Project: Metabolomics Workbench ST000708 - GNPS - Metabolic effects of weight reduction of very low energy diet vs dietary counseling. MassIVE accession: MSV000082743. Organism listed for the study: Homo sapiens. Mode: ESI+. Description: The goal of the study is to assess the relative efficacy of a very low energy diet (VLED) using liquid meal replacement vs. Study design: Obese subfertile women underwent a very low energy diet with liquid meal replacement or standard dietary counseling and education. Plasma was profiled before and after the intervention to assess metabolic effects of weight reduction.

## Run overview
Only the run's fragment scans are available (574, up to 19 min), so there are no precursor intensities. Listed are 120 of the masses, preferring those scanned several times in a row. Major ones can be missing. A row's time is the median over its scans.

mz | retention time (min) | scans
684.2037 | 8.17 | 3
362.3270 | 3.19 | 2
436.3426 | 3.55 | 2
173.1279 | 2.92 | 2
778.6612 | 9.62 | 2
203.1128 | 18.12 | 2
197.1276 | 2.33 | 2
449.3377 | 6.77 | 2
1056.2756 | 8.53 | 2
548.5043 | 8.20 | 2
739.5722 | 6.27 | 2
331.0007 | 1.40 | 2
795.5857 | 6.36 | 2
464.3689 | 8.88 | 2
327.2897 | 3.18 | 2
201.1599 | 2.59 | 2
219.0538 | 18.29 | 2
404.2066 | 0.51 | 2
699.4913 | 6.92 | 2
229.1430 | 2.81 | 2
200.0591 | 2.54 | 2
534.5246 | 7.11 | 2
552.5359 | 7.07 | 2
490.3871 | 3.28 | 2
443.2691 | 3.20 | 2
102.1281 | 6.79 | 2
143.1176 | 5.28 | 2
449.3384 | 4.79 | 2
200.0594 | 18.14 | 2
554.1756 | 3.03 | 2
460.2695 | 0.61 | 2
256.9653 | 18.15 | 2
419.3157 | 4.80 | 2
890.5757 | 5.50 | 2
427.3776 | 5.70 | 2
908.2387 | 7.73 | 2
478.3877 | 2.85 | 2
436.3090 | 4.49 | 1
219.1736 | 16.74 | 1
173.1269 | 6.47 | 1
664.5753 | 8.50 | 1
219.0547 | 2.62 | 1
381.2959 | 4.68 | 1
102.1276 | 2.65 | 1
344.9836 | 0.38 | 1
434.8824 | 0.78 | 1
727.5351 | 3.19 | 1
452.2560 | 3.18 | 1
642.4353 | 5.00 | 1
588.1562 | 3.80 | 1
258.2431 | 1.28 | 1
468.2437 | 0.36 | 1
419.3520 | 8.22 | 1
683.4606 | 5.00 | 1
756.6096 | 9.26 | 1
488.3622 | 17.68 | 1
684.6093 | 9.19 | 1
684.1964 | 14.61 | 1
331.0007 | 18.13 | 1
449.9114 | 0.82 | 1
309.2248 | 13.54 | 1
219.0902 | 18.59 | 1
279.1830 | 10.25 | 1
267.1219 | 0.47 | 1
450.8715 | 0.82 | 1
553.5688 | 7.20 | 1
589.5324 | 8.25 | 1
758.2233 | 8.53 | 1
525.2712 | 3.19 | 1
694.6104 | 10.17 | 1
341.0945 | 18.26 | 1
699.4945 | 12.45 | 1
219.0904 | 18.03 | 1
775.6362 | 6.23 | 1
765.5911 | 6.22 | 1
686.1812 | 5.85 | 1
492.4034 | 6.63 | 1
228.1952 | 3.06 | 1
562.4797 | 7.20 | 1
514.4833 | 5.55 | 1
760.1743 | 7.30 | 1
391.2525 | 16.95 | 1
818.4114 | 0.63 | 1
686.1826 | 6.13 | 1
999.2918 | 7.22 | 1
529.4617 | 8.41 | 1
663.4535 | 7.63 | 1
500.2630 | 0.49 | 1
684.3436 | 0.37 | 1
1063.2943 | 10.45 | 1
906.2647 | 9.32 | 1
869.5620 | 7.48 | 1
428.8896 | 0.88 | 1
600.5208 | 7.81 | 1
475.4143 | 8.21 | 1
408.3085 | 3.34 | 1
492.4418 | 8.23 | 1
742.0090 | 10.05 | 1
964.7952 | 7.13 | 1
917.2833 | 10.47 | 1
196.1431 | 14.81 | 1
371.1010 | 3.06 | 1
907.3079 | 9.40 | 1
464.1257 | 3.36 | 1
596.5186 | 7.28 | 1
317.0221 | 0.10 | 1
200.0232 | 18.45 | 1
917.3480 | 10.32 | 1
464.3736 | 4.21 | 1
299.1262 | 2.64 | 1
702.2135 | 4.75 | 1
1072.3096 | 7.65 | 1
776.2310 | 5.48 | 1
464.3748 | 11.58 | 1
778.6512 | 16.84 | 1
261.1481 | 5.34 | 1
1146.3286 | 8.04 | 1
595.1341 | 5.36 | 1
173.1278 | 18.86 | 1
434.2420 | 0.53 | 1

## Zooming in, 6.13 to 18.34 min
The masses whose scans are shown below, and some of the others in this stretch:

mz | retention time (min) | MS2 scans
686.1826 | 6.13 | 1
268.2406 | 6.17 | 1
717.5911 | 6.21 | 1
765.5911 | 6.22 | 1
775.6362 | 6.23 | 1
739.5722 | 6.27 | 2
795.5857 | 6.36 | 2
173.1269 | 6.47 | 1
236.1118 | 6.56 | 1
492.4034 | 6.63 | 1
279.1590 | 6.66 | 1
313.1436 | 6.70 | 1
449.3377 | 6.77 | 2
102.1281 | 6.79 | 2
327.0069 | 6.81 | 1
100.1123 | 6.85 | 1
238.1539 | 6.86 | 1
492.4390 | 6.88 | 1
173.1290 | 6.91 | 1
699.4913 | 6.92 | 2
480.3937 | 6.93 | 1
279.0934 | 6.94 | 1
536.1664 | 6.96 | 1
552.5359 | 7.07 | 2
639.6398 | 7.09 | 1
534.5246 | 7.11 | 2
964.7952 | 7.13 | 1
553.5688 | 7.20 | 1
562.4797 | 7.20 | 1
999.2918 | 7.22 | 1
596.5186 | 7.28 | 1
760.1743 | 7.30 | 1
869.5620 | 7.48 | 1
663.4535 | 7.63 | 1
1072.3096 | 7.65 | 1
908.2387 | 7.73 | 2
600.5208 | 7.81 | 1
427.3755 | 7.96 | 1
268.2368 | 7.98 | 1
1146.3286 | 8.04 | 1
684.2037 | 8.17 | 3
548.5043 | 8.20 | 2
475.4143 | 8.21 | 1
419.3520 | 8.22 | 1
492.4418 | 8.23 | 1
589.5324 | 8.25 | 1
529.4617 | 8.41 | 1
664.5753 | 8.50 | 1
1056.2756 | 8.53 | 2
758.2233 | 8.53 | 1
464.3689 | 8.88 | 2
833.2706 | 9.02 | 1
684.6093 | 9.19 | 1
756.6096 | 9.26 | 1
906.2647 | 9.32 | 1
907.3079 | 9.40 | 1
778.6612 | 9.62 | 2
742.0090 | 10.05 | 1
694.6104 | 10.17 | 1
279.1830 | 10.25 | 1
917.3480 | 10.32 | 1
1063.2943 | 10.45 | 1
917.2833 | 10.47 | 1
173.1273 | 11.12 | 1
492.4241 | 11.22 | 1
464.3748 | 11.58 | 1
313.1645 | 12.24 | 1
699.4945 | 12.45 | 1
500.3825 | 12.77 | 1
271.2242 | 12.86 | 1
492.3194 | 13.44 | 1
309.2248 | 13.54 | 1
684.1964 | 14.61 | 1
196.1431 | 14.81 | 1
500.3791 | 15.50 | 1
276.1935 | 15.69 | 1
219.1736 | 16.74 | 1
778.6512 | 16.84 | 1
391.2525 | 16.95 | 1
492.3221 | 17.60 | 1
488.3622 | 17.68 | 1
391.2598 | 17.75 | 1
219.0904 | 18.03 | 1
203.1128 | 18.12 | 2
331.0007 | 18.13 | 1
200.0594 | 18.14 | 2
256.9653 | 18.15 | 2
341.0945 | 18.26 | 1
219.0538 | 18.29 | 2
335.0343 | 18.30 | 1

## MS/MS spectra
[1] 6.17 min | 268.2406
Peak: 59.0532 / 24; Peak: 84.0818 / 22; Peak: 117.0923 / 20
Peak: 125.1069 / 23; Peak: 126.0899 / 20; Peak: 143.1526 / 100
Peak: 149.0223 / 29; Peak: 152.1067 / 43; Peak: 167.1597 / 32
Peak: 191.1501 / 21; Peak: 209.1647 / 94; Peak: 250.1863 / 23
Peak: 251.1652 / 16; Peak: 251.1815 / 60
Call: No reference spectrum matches. Formula: undetermined. Fragments with one fitting formula: 84.0818 C5H10N+.

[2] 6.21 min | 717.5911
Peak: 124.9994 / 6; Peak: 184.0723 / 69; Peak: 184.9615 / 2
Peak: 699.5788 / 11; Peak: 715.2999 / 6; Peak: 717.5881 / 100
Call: SM 35:1;O2, C40H81N2O6P, [M+H]+; sphingomyelin by its class-specific fragments. Only the total of carbons and double bonds is known.
Peak assignments: 717.5881: precursor; 699.5788: C40H80N2O5P+ (H2O lost); 184.0723: C5H15NO4P+

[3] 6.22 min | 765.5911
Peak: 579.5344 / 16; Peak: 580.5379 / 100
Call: Probably SM 37:2;O2, C42H83N2O6P, as [M+Na]+. Another ion of the same compound would help confirm this.
Peak assignments: 580.5379: C38H71NNaO+

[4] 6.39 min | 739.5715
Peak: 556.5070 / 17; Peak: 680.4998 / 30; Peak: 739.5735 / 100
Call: Elutes with scan 2, and together they fit one molecule, C40H81N2O6P, as [M+H]+ there and [M+Na]+ here. So this ion is probably C40H81N2NaO6P+.
Peak assignments: 739.5735: precursor; 680.4998: C37H72NNaO6P+ (C3H9N lost)

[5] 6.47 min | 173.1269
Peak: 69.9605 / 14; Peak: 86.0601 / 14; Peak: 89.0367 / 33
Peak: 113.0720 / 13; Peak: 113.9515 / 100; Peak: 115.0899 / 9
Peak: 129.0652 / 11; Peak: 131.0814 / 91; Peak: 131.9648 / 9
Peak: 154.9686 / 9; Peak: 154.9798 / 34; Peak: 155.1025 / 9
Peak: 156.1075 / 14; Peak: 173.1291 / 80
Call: Best ion formula, uncertain: C8H17N2O2+.

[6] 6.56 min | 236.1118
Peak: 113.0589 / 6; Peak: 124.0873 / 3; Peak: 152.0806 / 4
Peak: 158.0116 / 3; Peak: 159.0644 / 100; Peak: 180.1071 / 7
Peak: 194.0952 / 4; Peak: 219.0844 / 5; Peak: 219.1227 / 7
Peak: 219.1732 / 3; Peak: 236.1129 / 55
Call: [M+NH4]+ of C9H14O6; a weak lead is triacetin, CC(=O)OCC(COC(C)=O)OC(C)=O or something close to it.
Peak assignments: 236.1129: precursor; 219.0844: C9H15O6+ (NH3 lost); 159.0644: C7H11O4+ (C2H7NO2 lost); 113.0589: C6H9O2+
Ranked candidates for C9H14O6 [M+NH4]+: triacetin, CC(=O)OCC(COC(C)=O)OC(C)=O: 31%; 1,1-diacetyloxypropan-2-yl acetate, CC(=O)OC(C)C(OC(C)=O)OC(C)=O: 11%; 3,3-diacetyloxypropyl acetate, CC(=O)OCCC(OC(C)=O)OC(C)=O: 4%; something else: 54%

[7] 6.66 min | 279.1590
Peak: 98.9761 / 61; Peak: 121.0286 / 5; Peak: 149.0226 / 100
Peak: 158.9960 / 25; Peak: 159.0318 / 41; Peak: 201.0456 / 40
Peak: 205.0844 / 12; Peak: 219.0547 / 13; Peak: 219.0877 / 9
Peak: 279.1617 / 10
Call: Likely calcium adduct ion: CaC10H27N2O4+.

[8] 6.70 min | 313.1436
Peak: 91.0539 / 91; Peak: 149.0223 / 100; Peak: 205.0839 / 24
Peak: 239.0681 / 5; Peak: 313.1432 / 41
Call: Likely Benzyl butyl phthalate, CCCCOC(=O)c1ccccc1C(=O)OCc1ccccc1 or a close isomer (C19H20O4, [M+H]+).
Peak assignments: 313.1432: precursor; 239.0681: C15H11O3+ (C4H10O lost); 205.0839: C12H13O3+; 149.0223: C8H5O3+; 91.0539: C7H7+
Ranked candidates for C19H20O4 [M+H]+: Benzyl butyl phthalate, CCCCOC(=O)c1ccccc1C(=O)OCc1ccccc1: 45%; something else: 55%

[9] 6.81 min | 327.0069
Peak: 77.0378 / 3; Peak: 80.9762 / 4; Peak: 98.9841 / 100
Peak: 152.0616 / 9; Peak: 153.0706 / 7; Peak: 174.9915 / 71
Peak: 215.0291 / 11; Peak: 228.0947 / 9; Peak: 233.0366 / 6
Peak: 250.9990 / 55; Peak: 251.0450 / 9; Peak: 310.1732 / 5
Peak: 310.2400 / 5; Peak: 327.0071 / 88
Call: Best ion formula, uncertain: C9H19Cl3O4P+.

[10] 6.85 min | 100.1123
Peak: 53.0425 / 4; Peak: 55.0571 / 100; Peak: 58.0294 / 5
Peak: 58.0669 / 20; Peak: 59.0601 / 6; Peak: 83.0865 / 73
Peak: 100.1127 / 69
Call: Ion formula C6H14N+; adduct and structure open.

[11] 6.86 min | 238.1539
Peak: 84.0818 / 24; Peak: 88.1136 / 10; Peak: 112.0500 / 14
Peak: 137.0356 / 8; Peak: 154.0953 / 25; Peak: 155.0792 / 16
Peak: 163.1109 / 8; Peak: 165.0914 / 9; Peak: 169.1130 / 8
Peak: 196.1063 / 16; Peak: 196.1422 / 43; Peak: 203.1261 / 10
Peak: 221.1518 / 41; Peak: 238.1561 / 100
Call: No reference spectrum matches. Formula: undetermined. Losses from the precursor: C2H2O to 196.1422, C3H6 to 196.1063. Fragments with one fitting formula: 84.0818 C5H10N+.

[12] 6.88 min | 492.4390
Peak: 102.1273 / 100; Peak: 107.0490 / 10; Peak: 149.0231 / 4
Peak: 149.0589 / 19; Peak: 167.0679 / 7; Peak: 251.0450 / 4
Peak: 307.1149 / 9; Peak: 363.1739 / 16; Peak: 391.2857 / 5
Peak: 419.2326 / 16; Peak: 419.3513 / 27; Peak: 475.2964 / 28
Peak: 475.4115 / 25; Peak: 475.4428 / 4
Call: Best ion formula, uncertain: C31H58NO3+.
Peak assignments: 475.4115: C31H55O3+ (NH3 lost); 419.3513: C27H47O3+ (C4H11N lost); 149.0589: C9H9O2+; 107.0490: C7H7O+

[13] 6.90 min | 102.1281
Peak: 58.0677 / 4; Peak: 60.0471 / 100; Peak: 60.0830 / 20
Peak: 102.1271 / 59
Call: Best ion formula, uncertain: C6H16N+. Some main peaks are unassigned, so the spectrum may be mixed.

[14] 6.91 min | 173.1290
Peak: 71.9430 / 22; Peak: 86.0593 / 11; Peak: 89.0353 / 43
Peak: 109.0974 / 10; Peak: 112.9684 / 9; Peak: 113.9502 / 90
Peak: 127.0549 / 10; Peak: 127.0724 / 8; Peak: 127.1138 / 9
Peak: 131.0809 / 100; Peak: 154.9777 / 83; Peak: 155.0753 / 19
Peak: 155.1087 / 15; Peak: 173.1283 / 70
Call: Best ion formula, uncertain: C8H17N2O2+.

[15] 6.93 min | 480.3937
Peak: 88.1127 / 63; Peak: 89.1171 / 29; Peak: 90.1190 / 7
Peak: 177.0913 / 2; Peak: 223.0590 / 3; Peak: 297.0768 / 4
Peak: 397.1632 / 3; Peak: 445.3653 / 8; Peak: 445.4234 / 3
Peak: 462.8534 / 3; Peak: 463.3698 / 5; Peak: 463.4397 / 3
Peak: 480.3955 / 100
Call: Best ion formula, uncertain: C29H52NO4+. The selected precursor is its M+2 isotope peak.

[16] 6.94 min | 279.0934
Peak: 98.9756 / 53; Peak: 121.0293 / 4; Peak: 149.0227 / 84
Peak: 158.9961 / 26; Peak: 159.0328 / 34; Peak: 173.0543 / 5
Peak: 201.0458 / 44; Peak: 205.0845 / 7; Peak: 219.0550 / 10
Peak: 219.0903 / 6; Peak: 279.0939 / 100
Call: Ion formula C18H16OP+; adduct and structure open. Some main peaks are unassigned, so the spectrum may be mixed.

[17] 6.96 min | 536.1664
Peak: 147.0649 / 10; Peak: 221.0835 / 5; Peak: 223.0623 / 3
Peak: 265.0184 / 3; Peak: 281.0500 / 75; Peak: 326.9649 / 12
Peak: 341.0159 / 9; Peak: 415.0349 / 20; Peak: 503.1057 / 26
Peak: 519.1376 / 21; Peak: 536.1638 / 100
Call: Likely siloxane background ion.

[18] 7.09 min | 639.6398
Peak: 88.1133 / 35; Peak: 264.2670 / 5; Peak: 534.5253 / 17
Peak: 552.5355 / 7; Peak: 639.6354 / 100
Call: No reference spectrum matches. Formula candidates: C40H83N2O3+, score 0.40. Fragments with one fitting formula: 88.1133 C5H14N+.

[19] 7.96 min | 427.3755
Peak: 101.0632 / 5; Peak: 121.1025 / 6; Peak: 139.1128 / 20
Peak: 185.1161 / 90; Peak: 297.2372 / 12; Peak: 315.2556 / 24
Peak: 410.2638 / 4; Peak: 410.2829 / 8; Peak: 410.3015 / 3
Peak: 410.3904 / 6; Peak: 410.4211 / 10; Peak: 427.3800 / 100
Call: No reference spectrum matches. Formula candidates: C26H51O4+, score 0.26. Fragments with one fitting formula: 139.1128 C9H15O+.

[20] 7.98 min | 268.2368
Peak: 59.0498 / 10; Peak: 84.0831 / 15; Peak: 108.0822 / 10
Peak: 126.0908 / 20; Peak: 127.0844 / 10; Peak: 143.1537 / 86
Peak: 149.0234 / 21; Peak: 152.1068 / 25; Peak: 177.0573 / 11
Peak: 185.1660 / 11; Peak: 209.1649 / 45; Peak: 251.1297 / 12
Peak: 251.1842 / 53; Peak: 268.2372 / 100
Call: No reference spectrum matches. Formula: undetermined. Fragments with one fitting formula: 143.1537 C8H19N2+, 59.0498 C3H7O+.

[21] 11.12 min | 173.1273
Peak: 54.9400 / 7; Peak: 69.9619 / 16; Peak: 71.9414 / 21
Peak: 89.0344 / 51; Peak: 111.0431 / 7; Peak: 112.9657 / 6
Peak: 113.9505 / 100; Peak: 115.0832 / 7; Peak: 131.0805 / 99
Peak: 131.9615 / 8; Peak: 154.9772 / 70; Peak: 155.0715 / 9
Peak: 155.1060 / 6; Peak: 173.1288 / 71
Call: Best ion formula, uncertain: C8H17N2O2+.

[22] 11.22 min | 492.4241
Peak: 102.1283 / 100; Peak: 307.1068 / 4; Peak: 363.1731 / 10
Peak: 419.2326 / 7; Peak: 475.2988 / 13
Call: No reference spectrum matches. Formula candidates: C27H58NO6+, score 0.20. Fragments with one fitting formula: 102.1283 C6H16N+.

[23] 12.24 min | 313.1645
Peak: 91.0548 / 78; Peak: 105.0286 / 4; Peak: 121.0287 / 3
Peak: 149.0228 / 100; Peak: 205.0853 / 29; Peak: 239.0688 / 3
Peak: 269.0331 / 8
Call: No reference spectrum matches. Formula candidates: C17H21N4O2+, score 0.11; C15H26N2O3P+, score 0.10. Fragments with one fitting formula: 91.0548 C7H7+.

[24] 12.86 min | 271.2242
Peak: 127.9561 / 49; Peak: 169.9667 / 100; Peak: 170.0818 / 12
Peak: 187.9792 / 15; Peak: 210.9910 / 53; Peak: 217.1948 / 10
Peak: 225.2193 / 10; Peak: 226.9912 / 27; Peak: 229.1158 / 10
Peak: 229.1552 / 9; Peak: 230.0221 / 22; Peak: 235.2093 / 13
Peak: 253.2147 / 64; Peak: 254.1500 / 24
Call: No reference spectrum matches. Formula: undetermined. Losses from the precursor: H2O to 253.2147.

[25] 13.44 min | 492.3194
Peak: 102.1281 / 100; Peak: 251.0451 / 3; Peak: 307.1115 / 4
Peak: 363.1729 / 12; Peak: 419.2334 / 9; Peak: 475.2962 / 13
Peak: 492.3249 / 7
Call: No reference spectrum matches. Formula candidates: C28H47NO4P+, score 0.67; C30H42N3O3+, score 0.30. If C28H47NO4P+: assigned product ions: 475.2962 C28H44O4P+, 419.2334 C24H36O4P+, 363.1729 C20H28O4P+, 307.1115 C16H20O4P+.

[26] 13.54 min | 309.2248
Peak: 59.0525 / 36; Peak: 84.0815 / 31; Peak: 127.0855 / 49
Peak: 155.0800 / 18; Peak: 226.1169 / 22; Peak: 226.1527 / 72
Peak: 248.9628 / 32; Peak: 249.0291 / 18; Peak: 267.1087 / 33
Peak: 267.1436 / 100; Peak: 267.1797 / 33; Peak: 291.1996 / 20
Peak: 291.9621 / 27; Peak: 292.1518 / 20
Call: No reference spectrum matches. Formula: undetermined. Fragments with one fitting formula: 84.0815 C5H10N+.

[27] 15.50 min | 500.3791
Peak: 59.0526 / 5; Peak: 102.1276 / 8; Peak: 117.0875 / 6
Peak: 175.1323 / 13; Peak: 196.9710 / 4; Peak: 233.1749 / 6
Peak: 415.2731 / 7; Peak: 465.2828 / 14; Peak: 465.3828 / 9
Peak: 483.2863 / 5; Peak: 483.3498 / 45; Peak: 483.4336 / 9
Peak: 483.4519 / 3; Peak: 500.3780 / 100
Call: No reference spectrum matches. Formula: undetermined. Losses from the precursor: NH3 to 483.3498. Fragments with one fitting formula: 102.1276 C6H16N+.

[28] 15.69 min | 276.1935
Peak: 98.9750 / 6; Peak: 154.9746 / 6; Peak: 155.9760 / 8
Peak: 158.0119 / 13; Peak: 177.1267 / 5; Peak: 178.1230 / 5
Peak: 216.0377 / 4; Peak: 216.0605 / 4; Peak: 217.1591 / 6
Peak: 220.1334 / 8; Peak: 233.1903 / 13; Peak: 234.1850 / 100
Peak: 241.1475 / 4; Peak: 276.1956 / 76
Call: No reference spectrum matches. Formula candidates: C17H26NO2+, score 0.43.

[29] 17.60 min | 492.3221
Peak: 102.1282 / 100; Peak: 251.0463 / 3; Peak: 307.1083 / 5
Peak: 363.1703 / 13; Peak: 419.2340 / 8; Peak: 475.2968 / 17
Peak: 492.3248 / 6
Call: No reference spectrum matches. Formula candidates: C30H42N3O3+, score 0.62; C27H46N3O3S+, score 0.11; C28H47NO4P+, score 0.11. If C30H42N3O3+: assigned ions: 475.2968 C30H39N2O3+, 419.2340 C26H31N2O3+, 363.1703 C22H23N2O3+, 307.1083 C18H15N2O3+, 102.1282 C6H16N+. Losses from the precursor: NH3 to 475.2968.

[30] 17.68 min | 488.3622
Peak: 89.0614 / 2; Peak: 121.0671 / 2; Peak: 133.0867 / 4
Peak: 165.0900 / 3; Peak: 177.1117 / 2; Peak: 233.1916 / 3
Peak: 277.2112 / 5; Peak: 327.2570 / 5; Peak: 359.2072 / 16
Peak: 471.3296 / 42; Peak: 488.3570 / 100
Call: [M+NH4]+ of C26H46O7; a weak lead is CC(C)(C)CC(C)(C)c1ccc(OCCOCCOCCOCCOCCOCCO)cc1 or something close to it.
Peak assignments: 488.3570: precursor; 471.3296: C26H47O7+ (NH3 lost); 359.2072: C18H31O7+; 233.1916: C16H25O+; 165.0900: C10H13O2+
Ranked candidates for C26H46O7 [M+NH4]+: CC(C)(C)CC(C)(C)c1ccc(OCCOCCOCCOCCOCCOCCO)cc1: 45%; something else: 55%

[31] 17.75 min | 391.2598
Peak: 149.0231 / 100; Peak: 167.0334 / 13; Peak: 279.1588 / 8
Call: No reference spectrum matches. Formula candidates: C22H35N2O4+, score 0.43.

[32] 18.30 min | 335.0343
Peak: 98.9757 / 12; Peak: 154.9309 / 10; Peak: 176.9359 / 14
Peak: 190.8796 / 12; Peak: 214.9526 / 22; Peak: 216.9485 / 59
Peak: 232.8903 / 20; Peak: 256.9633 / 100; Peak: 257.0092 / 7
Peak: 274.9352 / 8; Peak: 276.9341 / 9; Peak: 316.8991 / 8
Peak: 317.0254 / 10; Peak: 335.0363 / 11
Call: Likely inorganic or metal-containing ion.

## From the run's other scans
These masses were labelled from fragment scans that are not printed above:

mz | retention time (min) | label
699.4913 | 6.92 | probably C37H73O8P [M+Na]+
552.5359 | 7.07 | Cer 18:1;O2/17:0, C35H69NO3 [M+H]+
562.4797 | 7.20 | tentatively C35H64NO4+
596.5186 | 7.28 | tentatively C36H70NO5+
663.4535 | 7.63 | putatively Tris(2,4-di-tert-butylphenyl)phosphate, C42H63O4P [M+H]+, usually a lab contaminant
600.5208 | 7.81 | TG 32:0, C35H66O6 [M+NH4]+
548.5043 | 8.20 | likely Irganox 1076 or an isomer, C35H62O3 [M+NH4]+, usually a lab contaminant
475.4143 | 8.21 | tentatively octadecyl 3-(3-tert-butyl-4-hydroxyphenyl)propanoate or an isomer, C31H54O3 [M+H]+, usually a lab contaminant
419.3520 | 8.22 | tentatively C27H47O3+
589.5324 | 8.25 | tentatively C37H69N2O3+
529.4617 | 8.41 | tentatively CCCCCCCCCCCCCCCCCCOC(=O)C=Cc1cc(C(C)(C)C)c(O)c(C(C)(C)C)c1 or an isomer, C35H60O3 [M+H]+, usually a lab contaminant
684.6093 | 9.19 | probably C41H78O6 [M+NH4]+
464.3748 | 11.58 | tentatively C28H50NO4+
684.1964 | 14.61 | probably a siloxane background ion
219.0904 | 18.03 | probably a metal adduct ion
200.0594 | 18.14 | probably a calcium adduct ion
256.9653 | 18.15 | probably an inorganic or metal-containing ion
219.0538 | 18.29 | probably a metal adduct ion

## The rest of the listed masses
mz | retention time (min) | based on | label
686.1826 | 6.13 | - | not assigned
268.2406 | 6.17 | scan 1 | not assigned
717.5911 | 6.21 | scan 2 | SM 35:1;O2, C40H81N2O6P [M+H]+
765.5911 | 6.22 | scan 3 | likely SM 37:2;O2, C42H83N2O6P [M+Na]+
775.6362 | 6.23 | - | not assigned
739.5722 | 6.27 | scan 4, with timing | probably [M+Na]+ of the molecule that gives 717.5911 (SM 35:1;O2)
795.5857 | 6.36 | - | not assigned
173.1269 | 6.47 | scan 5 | tentatively C8H17N2O2+
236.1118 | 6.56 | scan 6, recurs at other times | tentatively triacetin or an isomer, C9H14O6 [M+NH4]+ (perhaps background, or a peak's tail)
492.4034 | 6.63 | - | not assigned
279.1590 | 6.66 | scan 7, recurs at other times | probably a calcium adduct ion (perhaps background, or a peak's tail)
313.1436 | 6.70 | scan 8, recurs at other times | likely Benzyl butyl phthalate or an isomer, C19H20O4 [M+H]+, usually a lab contaminant (perhaps background, or a peak's tail)
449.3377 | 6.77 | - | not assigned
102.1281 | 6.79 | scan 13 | tentatively C6H16N+ (the spectrum may be mixed)
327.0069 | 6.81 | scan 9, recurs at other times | tentatively C9H19Cl3O4P+ (perhaps background, or a peak's tail)
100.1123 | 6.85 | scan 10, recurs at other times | probably C6H14N+ (perhaps background, or a peak's tail)
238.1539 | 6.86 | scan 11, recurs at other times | not assigned (perhaps background, or a peak's tail)
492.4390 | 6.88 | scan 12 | tentatively C31H58NO3+
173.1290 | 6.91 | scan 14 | tentatively C8H17N2O2+
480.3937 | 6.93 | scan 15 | perhaps an isotope peak of C29H52NO4+
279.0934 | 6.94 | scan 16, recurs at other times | probably C18H16OP+ (the spectrum may be mixed) (perhaps background, or a peak's tail)
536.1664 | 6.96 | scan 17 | probably a siloxane background ion
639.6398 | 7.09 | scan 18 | not assigned
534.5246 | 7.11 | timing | probably [M+H-H2O]+ of the molecule that gives 552.5359 (Cer 18:1;O2/17:0)
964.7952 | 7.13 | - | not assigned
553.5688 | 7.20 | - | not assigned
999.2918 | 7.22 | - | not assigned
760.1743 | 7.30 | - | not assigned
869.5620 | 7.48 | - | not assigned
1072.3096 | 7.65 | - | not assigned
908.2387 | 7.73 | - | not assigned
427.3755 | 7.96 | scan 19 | not assigned
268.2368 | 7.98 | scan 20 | not assigned
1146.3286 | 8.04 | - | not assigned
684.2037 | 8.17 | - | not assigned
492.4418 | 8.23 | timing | probably [M+NH4]+ of the molecule that gives 475.4143 (C31H54O3), usually a lab contaminant
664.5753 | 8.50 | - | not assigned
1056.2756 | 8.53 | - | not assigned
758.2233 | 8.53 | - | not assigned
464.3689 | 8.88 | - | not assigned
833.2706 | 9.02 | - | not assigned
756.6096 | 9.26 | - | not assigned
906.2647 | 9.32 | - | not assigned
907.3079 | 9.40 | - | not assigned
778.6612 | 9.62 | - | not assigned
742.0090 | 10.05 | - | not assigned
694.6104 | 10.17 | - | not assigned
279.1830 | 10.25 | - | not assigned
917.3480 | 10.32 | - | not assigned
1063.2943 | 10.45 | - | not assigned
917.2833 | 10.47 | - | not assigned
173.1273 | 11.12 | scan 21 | tentatively C8H17N2O2+
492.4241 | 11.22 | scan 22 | not assigned
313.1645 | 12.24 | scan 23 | not assigned
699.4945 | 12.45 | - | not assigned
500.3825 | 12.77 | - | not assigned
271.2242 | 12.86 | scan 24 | not assigned
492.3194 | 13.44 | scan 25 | not assigned
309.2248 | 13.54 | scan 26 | not assigned
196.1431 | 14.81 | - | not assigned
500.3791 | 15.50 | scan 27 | not assigned
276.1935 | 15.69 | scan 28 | not assigned
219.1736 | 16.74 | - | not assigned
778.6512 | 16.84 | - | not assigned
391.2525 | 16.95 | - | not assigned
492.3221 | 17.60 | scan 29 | not assigned
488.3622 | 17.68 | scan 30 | tentatively CC(C)(C)CC(C)(C)c1ccc(OCCOCCOCCOCCOCCOCCO)cc1 or an isomer, C26H46O7 [M+NH4]+, usually a lab contaminant
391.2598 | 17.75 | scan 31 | not assigned
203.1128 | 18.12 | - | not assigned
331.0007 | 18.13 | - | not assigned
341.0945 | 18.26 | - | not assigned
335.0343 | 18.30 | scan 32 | probably an inorganic or metal-containing ion

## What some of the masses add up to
- At 6.21 min, 2 masses probably come from one molecule, SM 35:1;O2 (C40H81N2O6P): 717.5911 [M+H]+ and 739.5722 [M+Na]+.
- At 7.07 min, 2 masses probably come from one molecule, Cer 18:1;O2/17:0 (C35H69NO3): 552.5359 [M+H]+ and 534.5246 [M+H-H2O]+.
- At 8.21 min, 2 masses probably come from one molecule, tentatively octadecyl 3-(3-tert-butyl-4-hydroxyphenyl)propanoate or an isomer (C31H54O3), usually a lab contaminant: 475.4143 [M+H]+ and 492.4418 [M+NH4]+.